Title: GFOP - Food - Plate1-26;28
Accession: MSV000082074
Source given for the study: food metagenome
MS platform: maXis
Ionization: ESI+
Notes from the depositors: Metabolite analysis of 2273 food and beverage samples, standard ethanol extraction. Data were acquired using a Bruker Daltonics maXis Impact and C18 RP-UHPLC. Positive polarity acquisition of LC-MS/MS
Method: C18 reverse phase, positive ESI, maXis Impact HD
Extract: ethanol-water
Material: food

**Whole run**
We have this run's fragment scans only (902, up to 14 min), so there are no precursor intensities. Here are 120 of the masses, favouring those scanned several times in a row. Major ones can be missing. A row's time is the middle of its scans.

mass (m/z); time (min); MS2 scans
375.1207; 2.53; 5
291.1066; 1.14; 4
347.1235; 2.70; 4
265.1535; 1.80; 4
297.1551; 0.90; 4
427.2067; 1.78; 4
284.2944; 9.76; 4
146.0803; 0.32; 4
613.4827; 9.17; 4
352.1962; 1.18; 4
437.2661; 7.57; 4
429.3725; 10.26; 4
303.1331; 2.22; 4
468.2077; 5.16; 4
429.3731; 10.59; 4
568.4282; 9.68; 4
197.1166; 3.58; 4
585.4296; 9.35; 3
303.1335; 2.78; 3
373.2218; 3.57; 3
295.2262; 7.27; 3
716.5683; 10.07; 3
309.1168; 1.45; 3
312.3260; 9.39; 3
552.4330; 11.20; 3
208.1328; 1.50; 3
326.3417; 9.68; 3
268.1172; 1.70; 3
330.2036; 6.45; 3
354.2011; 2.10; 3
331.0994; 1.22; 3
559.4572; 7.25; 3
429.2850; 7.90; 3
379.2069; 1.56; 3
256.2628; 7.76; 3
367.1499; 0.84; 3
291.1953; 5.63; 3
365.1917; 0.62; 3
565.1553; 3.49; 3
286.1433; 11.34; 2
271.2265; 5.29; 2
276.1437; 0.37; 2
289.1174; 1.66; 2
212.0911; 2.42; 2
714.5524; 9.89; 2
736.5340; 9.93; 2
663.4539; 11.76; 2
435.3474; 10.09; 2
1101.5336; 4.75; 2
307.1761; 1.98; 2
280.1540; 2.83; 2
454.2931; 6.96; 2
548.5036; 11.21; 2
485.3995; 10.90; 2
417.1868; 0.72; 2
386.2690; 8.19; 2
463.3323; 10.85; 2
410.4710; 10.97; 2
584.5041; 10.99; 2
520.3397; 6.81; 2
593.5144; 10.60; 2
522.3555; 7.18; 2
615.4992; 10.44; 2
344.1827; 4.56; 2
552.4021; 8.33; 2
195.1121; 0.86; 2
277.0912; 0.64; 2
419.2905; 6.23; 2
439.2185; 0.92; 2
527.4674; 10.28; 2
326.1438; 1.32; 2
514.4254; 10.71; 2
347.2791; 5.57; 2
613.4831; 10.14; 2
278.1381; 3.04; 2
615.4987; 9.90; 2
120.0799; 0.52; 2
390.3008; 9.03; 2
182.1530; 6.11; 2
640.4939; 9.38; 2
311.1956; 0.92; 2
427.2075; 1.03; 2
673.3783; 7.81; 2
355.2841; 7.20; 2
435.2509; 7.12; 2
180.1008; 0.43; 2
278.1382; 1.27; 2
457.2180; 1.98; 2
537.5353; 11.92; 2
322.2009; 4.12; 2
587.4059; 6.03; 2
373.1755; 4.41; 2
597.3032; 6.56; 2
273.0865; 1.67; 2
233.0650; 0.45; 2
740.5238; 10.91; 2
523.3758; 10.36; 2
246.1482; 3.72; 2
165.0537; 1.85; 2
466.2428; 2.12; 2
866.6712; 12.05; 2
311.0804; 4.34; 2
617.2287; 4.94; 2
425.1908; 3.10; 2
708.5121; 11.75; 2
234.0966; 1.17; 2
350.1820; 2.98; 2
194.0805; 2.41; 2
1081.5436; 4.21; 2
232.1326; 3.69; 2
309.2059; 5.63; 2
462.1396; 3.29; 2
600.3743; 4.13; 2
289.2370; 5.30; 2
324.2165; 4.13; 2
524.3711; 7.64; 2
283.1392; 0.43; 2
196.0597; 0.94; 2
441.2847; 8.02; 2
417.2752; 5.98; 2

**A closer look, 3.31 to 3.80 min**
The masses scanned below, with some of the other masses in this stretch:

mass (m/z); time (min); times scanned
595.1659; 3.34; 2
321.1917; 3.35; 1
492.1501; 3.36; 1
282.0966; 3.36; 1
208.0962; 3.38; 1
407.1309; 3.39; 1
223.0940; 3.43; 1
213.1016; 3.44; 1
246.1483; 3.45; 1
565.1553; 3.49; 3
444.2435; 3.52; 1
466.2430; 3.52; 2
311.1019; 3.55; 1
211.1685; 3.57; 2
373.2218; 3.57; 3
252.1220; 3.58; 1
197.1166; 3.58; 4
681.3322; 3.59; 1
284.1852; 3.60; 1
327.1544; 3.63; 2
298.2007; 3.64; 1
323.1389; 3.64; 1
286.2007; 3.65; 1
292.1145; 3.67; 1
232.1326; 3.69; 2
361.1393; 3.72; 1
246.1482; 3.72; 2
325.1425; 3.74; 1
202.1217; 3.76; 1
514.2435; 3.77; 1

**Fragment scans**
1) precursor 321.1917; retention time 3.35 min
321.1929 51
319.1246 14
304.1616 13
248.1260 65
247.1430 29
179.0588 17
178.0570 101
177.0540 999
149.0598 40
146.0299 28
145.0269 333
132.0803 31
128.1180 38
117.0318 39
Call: Level 3: related to the [M+H]+ ion of Feruloyl agmatine, COc1cc(C=CC(=O)NCCCCN=C(N)N)ccc1O, with +CH2 (+14.0157 Da). Ion C16H25N4O3+, neutral C16H24N4O3. Suggests one more CH2 (methylated form or homolog). The formula is firmer than the structure.
Peak assignments:
  128.1180: C6H14N3+
  145.0269: C9H5O2+
  149.0598: C9H9O2+
  177.0540: C10H9O3+
  247.1430: C14H19N2O2+ (loss of C2H6N2O)
  248.1260: C14H18NO3+ (loss of C2H7N3)
  321.1929: precursor

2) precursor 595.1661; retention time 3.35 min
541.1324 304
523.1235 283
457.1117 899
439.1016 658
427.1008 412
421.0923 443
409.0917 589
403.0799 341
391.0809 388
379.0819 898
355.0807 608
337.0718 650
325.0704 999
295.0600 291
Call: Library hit: Vicenin 2; C27H30O15; [M+H]+; c1cc(-c2cc(=O)c3c(O)c(C4OC(CO)C(O)C(O)C4O)c(O)c(C4OC(CO)C(O)C(O)C4O)c3o2)ccc1O. The spectrum does not separate it from 5,7-dihydroxy-3-(4-hydroxyphenyl)-6,8-bis[3,4,5-trihydroxy-6-(hydroxymethyl)oxan-2-yl]chromen-4-one (O=c1c(-c2ccc(O)cc2)coc2c(C3OC(CO)C(O)C(O)C3O)c(O)c(C3OC(CO)C(O)C(O)C3O)c(O)c12). Compound class: Phenylpropanoids and polyketides > Flavonoids.
Peak assignments:
  355.0807: C19H15O7+
  427.1008: C22H19O9+
  457.1117: C23H21O10+
  541.1324: C27H25O12+ (loss of 3 H2O)

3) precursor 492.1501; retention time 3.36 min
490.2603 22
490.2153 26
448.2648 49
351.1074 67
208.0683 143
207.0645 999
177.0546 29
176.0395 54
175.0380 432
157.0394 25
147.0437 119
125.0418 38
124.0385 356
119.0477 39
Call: Likely formula C23H25NO11 ([M+H]+, ion C23H26NO11+). Confidence 0.95. Likely class: Cinnamic acids and derivatives.
Peak assignments:
  124.0385: C6H6NO2+
  147.0437: C9H7O2+
  175.0380: C10H7O3+
  207.0645: C11H11O4+
Ranked candidates for C23H25NO11 [M+H]+:
  COc1cc(C=CC(=O)OCC2OC(OC(=O)c3cccnc3)C(O)C(O)C2O)cc(OC)c1O (in silico), p=21%
  other, p=79%

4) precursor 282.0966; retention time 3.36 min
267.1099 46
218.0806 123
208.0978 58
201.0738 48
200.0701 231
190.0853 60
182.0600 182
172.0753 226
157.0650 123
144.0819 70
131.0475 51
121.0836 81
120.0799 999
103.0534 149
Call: Likely formula C13H15NO6 ([M+H]+, ion C13H16NO6+). Confidence 0.94. Likely class: Carboxylic acids and derivatives.
Peak assignments:
  103.0534: C8H7+
  120.0799: C8H10N+
  131.0475: C9H7O+
  172.0753: C11H10NO+
  182.0600: C12H8NO+
  190.0853: C11H12NO2+ (loss of C2H4O4)
  200.0701: C12H10NO2+
  218.0806: C12H12NO3+ (loss of CH2O2 + H2O)
Ranked candidates for C13H15NO6 [M+H]+:
  O=C(O)CC(O)C(=O)NC(Cc1ccccc1)C(=O)O (in silico), p=15%
  O=C(CC(O)C(=O)O)NC(Cc1ccccc1)C(=O)O (in silico), p=7%
  other, p=78%

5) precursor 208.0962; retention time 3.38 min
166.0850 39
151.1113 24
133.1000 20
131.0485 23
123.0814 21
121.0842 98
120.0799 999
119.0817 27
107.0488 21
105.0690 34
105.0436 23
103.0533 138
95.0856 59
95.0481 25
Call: Neutral formula C11H13NO3 ([M+H]+); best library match N-acetylphenylalanine, SMILES CC(=O)NC(Cc1ccccc1)C(=O)O. (Organic acids and derivatives > Carboxylic acids and derivatives).
Peak assignments:
  95.0481: C6H7O+
  103.0533: C8H7+
  107.0488: C7H7O+
  120.0799: C8H10N+ phenylalanine immonium
  131.0485: C9H7O+ (loss of C2H7NO2)
  166.0850: C9H12NO2+ (loss of C2H2O)

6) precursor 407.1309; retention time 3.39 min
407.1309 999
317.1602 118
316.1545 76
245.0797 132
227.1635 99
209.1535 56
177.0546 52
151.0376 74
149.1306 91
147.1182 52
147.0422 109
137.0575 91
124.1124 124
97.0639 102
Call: Best ion formula, uncertain: C18H24NaO9+.

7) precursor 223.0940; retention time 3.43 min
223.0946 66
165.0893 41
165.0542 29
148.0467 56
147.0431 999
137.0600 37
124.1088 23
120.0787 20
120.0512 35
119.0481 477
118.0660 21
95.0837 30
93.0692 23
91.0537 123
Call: Likely formula C10H16O4 ([M+Na]+, ion C10H16NaO4+).

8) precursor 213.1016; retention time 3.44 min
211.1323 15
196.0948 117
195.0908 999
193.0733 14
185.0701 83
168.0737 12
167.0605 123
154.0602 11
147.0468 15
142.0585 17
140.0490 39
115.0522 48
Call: Likely formula C13H12N2O ([M+H]+, ion C13H13N2O+). Confidence 0.96.
Peak assignments:
  185.0701: C11H9N2O+ (loss of C2H4)
  195.0908: C13H11N2+ (loss of H2O)
Ranked candidates for C13H12N2O [M+H]+:
  Cordysinin C, CC(O)c1nccc2c1[nH]c1ccccc12, p=24%
  2-(9H-beta-Carbolin-1-yl)ethanol, OCCc1nccc2c1[nH]c1ccccc12, p=17%
  2-(1H-perimidin-2-yl)ethanol, OCCC1=Nc2cccc3cccc(c23)N1, p=6%
  1-(1H-perimidin-2-yl)ethanol, CC(O)C1=Nc2cccc3cccc(c23)N1, p=5%
  other, p=48%

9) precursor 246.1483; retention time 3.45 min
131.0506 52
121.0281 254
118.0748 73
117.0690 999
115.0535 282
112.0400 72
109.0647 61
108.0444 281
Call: Likely formula C15H19NO2 ([M+H]+, ion C15H20NO2+). Confidence 0.95.
Peak assignments:
  108.0444: C6H6NO+
  109.0647: C7H9O+
  115.0535: C9H7+
  117.0690: C9H9+
  121.0281: C7H5O2+
Ranked candidates for C15H19NO2 [M+H]+:
  O=C(O)C1(NCC=Cc2ccccc2)CCCC1, p=21%
  other, p=79%

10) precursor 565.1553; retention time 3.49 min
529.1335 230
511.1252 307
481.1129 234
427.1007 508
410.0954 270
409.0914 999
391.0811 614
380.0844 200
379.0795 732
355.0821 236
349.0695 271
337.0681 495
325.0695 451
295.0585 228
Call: The ion is C26H29O14+. A better scan would help confirm this.

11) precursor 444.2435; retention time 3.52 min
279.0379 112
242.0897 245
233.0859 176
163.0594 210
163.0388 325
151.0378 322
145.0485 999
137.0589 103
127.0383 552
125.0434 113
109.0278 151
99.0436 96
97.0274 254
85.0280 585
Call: Likely formula C18H34O11 ([M+NH4]+, ion C18H38NO11+). Confidence 0.94.
Peak assignments:
  85.0280: C4H5O2+
  97.0274: C5H5O2+
  99.0436: C5H7O2+
  109.0278: C6H5O2+
  125.0434: C3H9O5+
  127.0383: C6H7O3+
  137.0589: C8H9O2+
  145.0485: C6H9O4+
  151.0378: C8H7O3+
  163.0388: C9H7O3+
  163.0594: C6H11O5+

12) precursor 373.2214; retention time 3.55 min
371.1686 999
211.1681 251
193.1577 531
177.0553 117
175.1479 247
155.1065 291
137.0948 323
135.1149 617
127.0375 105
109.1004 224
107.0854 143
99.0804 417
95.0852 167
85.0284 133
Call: Likely formula C19H32O7 ([M+H]+, ion C19H33O7+). Confidence 0.77.
Peak assignments:
  85.0284: C4H5O2+
  95.0852: C7H11+
  99.0804: C6H11O+
  107.0854: C8H11+
  109.1004: C8H13+
  127.0375: C6H7O3+
  137.0948: C9H13O+
  155.1065: C9H15O2+
  175.1479: C13H19+
  193.1577: C13H21O+
  211.1681: C13H23O2+

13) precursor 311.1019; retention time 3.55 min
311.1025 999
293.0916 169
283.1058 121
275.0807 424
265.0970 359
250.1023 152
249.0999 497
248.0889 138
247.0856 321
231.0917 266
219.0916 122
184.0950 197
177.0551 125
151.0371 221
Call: Likely formula C17H14N2O4 ([M+H]+, ion C17H15N2O4+).

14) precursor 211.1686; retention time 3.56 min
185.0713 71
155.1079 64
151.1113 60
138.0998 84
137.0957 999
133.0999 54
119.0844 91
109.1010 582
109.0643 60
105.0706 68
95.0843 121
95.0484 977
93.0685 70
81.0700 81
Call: Likely formula C13H22O2 ([M+H]+, ion C13H23O2+). Confidence 0.84.
Peak assignments:
  81.0700: C6H9+
  93.0685: C7H9+
  95.0484: C6H7O+
  95.0843: C7H11+
  109.0643: C7H9O+
  109.1010: C8H13+
  133.0999: C10H13+
  137.0957: C9H13O+ (loss of C4H10O)
  151.1113: C10H15O+ (loss of C3H8O)

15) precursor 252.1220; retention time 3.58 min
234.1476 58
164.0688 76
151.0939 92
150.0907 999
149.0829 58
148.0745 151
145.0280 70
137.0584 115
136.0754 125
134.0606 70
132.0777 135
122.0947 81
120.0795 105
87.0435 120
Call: Neutral losses: C5H8O4 to 120.0795. Small ions: 150.0907 C9H12NO+, 136.0754 C8H10NO+, 87.0435 C4H7O2+. Formula candidates: C13H18NO4+ 0.31.

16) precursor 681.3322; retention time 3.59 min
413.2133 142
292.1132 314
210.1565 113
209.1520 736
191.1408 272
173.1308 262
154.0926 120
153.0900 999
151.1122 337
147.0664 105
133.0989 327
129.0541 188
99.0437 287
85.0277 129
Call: Small ions: 129.0541 C6H9O3+, 99.0437 C5H7O2+, 85.0277 C4H5O2+.

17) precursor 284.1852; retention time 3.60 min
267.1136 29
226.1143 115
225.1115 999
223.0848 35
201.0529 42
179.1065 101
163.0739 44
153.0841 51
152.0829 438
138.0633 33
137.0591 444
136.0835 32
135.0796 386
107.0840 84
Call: The ion is C15H26NO4+. Confidence 1.00.
Peak assignments:
  107.0840: C8H11+
  135.0796: C9H11O+
  137.0591: C8H9O2+
  152.0829: C9H12O2+•
  179.1065: C11H15O2+
  225.1115: C12H17O4+ (loss of C3H9N)

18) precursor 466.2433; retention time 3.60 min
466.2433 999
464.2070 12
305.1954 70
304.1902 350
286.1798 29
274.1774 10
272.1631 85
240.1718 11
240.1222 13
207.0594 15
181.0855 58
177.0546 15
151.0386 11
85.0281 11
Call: Best ion formula, uncertain: C24H36NO8+. Confidence 0.68.
Peak assignments:
  177.0546: C10H9O3+
  181.0855: C10H13O3+
  272.1631: C17H22NO2+
  286.1798: C18H24NO2+
  304.1902: C18H26NO3+
  466.2433: precursor

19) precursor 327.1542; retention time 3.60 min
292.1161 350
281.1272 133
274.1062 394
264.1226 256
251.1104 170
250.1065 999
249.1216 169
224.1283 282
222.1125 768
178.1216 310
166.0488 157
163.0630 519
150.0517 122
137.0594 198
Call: Likely formula C15H22N2O6 ([M+H]+, ion C15H23N2O6+). Confidence 0.72.
Peak assignments:
  137.0594: C8H9O2+
  166.0488: C8H8NO3+
  178.1216: C11H16NO+
  249.1216: C13H17N2O3+ (loss of C2H6O3)
  250.1065: C13H16NO4+ (loss of C2H7NO2)
  264.1226: C14H18NO4+ (loss of CH5NO2)
  274.1062: C15H16NO4+ (loss of 2 H2O + NH3)
  292.1161: C15H18NO5+ (loss of H2O + NH3)

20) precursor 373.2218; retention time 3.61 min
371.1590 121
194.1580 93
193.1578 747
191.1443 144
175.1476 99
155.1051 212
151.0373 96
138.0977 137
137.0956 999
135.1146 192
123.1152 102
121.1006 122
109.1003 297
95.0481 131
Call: Likely formula C19H32O7 ([M+H]+, ion C19H33O7+). Confidence 0.83.
Peak assignments:
  95.0481: C6H7O+
  109.1003: C8H13+
  121.1006: C9H13+
  123.1152: C9H15+
  137.0956: C9H13O+
  151.0373: C8H7O3+
  155.1051: C9H15O2+
  175.1476: C13H19+
  193.1578: C13H21O+

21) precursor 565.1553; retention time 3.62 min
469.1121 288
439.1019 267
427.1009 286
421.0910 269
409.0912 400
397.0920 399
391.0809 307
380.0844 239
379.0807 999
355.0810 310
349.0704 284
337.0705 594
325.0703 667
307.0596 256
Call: The ion is C26H29O14+.

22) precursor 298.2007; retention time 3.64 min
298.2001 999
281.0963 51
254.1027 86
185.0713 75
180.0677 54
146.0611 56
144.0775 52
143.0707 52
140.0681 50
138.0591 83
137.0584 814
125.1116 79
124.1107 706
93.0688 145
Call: Best ion formula, uncertain: C16H28NO4+. Confidence 0.61.
Peak assignments:
  93.0688: C7H9+
  124.1107: C8H14N+
  137.0584: C8H9O2+
  298.2001: precursor

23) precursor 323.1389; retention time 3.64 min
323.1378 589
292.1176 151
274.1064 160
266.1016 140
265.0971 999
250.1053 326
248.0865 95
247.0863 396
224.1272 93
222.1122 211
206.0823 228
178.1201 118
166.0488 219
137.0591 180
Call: Best ion formula, uncertain: C19H19N2O3+.

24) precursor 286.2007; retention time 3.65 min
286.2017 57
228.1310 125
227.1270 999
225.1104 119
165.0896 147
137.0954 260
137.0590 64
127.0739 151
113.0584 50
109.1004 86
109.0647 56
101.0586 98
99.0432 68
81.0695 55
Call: The ion is C15H28NO4+. Confidence 0.99.
Peak assignments:
  81.0695: C6H9+
  99.0432: C5H7O2+
  101.0586: C5H9O2+
  109.0647: C7H9O+
  109.1004: C8H13+
  113.0584: C6H9O2+
  127.0739: C7H11O2+
  137.0590: C8H9O2+
  137.0954: C9H13O+
  227.1270: C12H19O4+ (loss of C3H9N)
  286.2017: precursor

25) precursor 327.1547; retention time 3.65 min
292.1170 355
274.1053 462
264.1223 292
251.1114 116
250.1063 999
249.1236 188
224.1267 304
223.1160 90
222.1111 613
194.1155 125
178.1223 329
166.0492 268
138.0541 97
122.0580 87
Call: Best ion formula, uncertain: C15H23N2O6+. Confidence 0.52.
Peak assignments:
  138.0541: C7H8NO2+
  166.0492: C8H8NO3+
  178.1223: C11H16NO+
  222.1111: C12H16NO3+
  224.1267: C12H18NO3+
  250.1063: C13H16NO4+ (loss of C2H7NO2)
  264.1223: C14H18NO4+ (loss of CH5NO2)
  274.1053: C15H16NO4+ (loss of 2 H2O + NH3)
  292.1170: C15H18NO5+ (loss of H2O + NH3)

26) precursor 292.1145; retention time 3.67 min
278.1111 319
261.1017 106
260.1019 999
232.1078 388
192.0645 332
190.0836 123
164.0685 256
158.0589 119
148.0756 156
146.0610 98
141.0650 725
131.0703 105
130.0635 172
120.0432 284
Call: Small ions: 141.0650 C6H9N2O2+.

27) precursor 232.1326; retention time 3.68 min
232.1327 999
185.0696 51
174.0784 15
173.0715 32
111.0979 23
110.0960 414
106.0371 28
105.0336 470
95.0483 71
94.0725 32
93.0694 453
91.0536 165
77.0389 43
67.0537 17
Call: [M+H]+ of C14H17NO2; best candidate, uncertain: [(1R,5S)-8-azabicyclo[3.2.1]octan-3-yl] benzoate, O=C(OC1CC2CCC(C1)N2)c1ccccc1. Confidence 0.69. Likely class: Benzene and substituted derivatives.
Peak assignments:
  77.0389: C6H5+
  91.0536: C7H7+
  93.0694: C7H9+
  95.0483: C6H7O+
  105.0336: C7H5O+
  110.0960: C7H12N+
  232.1327: precursor
Ranked candidates for C14H17NO2 [M+H]+:
  [(1R,5S)-8-azabicyclo[3.2.1]octan-3-yl] benzoate, O=C(OC1CC2CCC(C1)N2)c1ccccc1, p=69%
  other, p=31%

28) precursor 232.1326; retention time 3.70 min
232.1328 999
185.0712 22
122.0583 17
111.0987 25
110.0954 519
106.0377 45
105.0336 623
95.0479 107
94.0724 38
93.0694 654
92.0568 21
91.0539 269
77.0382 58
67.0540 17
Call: [M+H]+ of C14H17NO2; best candidate, uncertain: [(1R,5S)-8-azabicyclo[3.2.1]octan-3-yl] benzoate, O=C(OC1CC2CCC(C1)N2)c1ccccc1. Confidence 0.70. Likely class: Benzene and substituted derivatives.
Peak assignments:
  77.0382: C6H5+
  91.0539: C7H7+
  93.0694: C7H9+
  95.0479: C6H7O+
  105.0336: C7H5O+
  110.0954: C7H12N+
  232.1328: precursor
Ranked candidates for C14H17NO2 [M+H]+:
  [(1R,5S)-8-azabicyclo[3.2.1]octan-3-yl] benzoate, O=C(OC1CC2CCC(C1)N2)c1ccccc1, p=70%
  other, p=30%

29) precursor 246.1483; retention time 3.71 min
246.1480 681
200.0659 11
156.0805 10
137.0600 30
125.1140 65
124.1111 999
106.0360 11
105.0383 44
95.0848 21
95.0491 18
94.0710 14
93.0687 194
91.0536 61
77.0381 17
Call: [M+H]+ of C15H19NO2; best candidate, uncertain: 3beta-Benzoyloxytropane, CN1C2CCC1CC(OC(=O)c1ccccc1)C2. Confidence 0.65. Likely class: Benzene and substituted derivatives.
Peak assignments:
  91.0536: C7H7+
  93.0687: C7H9+
  124.1111: C8H14N+
  246.1480: precursor
Ranked candidates for C15H19NO2 [M+H]+:
  3beta-Benzoyloxytropane, CN1C2CCC1CC(OC(=O)c1ccccc1)C2, p=65%
  other, p=35%

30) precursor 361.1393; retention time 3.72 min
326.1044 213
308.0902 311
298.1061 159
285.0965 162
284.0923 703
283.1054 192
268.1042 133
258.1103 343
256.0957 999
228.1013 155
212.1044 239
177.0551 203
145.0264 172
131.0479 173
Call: Likely formula C18H20N2O6 ([M+H]+, ion C18H21N2O6+). Confidence 0.83.
Peak assignments:
  131.0479: C9H7O+
  228.1013: C14H14NO2+
  256.0957: C15H14NO3+
  258.1103: C15H16NO3+
  268.1042: C12H16N2O5+•
  283.1054: C16H15N2O3+ (loss of C2H6O3)
  298.1061: C17H16NO4+ (loss of CH5NO2)
  308.0902: C18H14NO4+ (loss of 2 H2O + NH3)

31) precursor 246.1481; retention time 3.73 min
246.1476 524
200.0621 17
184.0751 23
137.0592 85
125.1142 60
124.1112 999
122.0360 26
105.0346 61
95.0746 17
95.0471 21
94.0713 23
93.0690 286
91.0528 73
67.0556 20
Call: [M+H]+ of C15H19NO2; best candidate, uncertain: 3beta-Benzoyloxytropane, CN1C2CCC1CC(OC(=O)c1ccccc1)C2. Confidence 0.64. Likely class: Benzene and substituted derivatives.
Peak assignments:
  91.0528: C7H7+
  93.0690: C7H9+
  124.1112: C8H14N+
  137.0592: C8H9O2+
  246.1476: precursor
Ranked candidates for C15H19NO2 [M+H]+:
  3beta-Benzoyloxytropane, CN1C2CCC1CC(OC(=O)c1ccccc1)C2, p=64%
  other, p=36%

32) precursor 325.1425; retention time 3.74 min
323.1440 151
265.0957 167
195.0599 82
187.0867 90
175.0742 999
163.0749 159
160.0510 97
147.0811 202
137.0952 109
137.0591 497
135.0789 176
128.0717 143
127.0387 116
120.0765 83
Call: Small ions: 137.0952 C9H13O+, 127.0387 C6H7O3+.

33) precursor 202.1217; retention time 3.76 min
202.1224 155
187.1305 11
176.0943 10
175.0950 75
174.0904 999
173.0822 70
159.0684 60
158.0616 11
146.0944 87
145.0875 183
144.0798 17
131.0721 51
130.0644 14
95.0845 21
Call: [M+H]+ of C13H15NO; a weak lead is 6-ethoxy-2,4-dimethylquinoline, CCOc1ccc2nc(C)cc(C)c2c1 or something close to it. Confidence 0.50. Likely class: Quinolines and derivatives.
Peak assignments:
  145.0875: C10H11N+•
  174.0904: C11H12NO+ (loss of C2H4)
  202.1224: precursor
Ranked candidates for C13H15NO [M+H]+:
  6-ethoxy-2,4-dimethylquinoline, CCOc1ccc2nc(C)cc(C)c2c1, p=47%
  other, p=53%

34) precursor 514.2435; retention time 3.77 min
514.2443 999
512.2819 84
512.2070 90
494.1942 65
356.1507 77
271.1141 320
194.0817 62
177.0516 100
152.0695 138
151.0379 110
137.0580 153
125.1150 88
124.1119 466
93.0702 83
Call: Small ions: 124.1119 C8H14N+.

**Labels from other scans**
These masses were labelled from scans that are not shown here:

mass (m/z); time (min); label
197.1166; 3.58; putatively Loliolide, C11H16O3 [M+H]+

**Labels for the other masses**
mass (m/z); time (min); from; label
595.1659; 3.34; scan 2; putatively Vicenin 2 or an isomer, C27H30O15 [M+H]+
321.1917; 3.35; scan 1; probably C16H24N4O3 [M+H]+
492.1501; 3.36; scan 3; probably C23H25NO11 [M+H]+
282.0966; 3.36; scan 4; probably C13H15NO6 [M+H]+
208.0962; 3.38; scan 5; putatively N-acetylphenylalanine, C11H13NO3 [M+H]+
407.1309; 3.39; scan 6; tentatively C18H24NaO9+
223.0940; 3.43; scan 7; probably C10H16O4 [M+Na]+
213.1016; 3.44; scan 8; probably C13H12N2O [M+H]+
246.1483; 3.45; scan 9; probably C15H19NO2 [M+H]+
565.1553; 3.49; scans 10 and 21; probably C26H29O14+
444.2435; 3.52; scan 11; probably C18H34O11 [M+NH4]+
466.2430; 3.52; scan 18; tentatively C24H36NO8+
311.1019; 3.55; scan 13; probably C17H14N2O4 [M+H]+
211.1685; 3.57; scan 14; probably C13H22O2 [M+H]+
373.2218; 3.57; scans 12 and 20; probably C19H32O7 [M+H]+
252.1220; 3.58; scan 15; no label
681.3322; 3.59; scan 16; no label
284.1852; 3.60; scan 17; C15H26NO4+
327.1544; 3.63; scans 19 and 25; probably C15H22N2O6 [M+H]+
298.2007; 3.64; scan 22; tentatively C16H28NO4+
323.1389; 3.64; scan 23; tentatively C19H19N2O3+
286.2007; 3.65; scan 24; C15H28NO4+
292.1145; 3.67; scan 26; no label
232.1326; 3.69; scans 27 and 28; tentatively [(1R,5S)-8-azabicyclo[3.2.1]octan-3-yl] benzoate, C14H17NO2 [M+H]+
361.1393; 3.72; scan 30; probably C18H20N2O6 [M+H]+
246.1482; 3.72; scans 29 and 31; tentatively 3beta-Benzoyloxytropane, C15H19NO2 [M+H]+
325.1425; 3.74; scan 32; no label
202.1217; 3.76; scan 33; tentatively 6-ethoxy-2,4-dimethylquinoline or an isomer, C13H15NO [M+H]+
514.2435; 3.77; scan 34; no label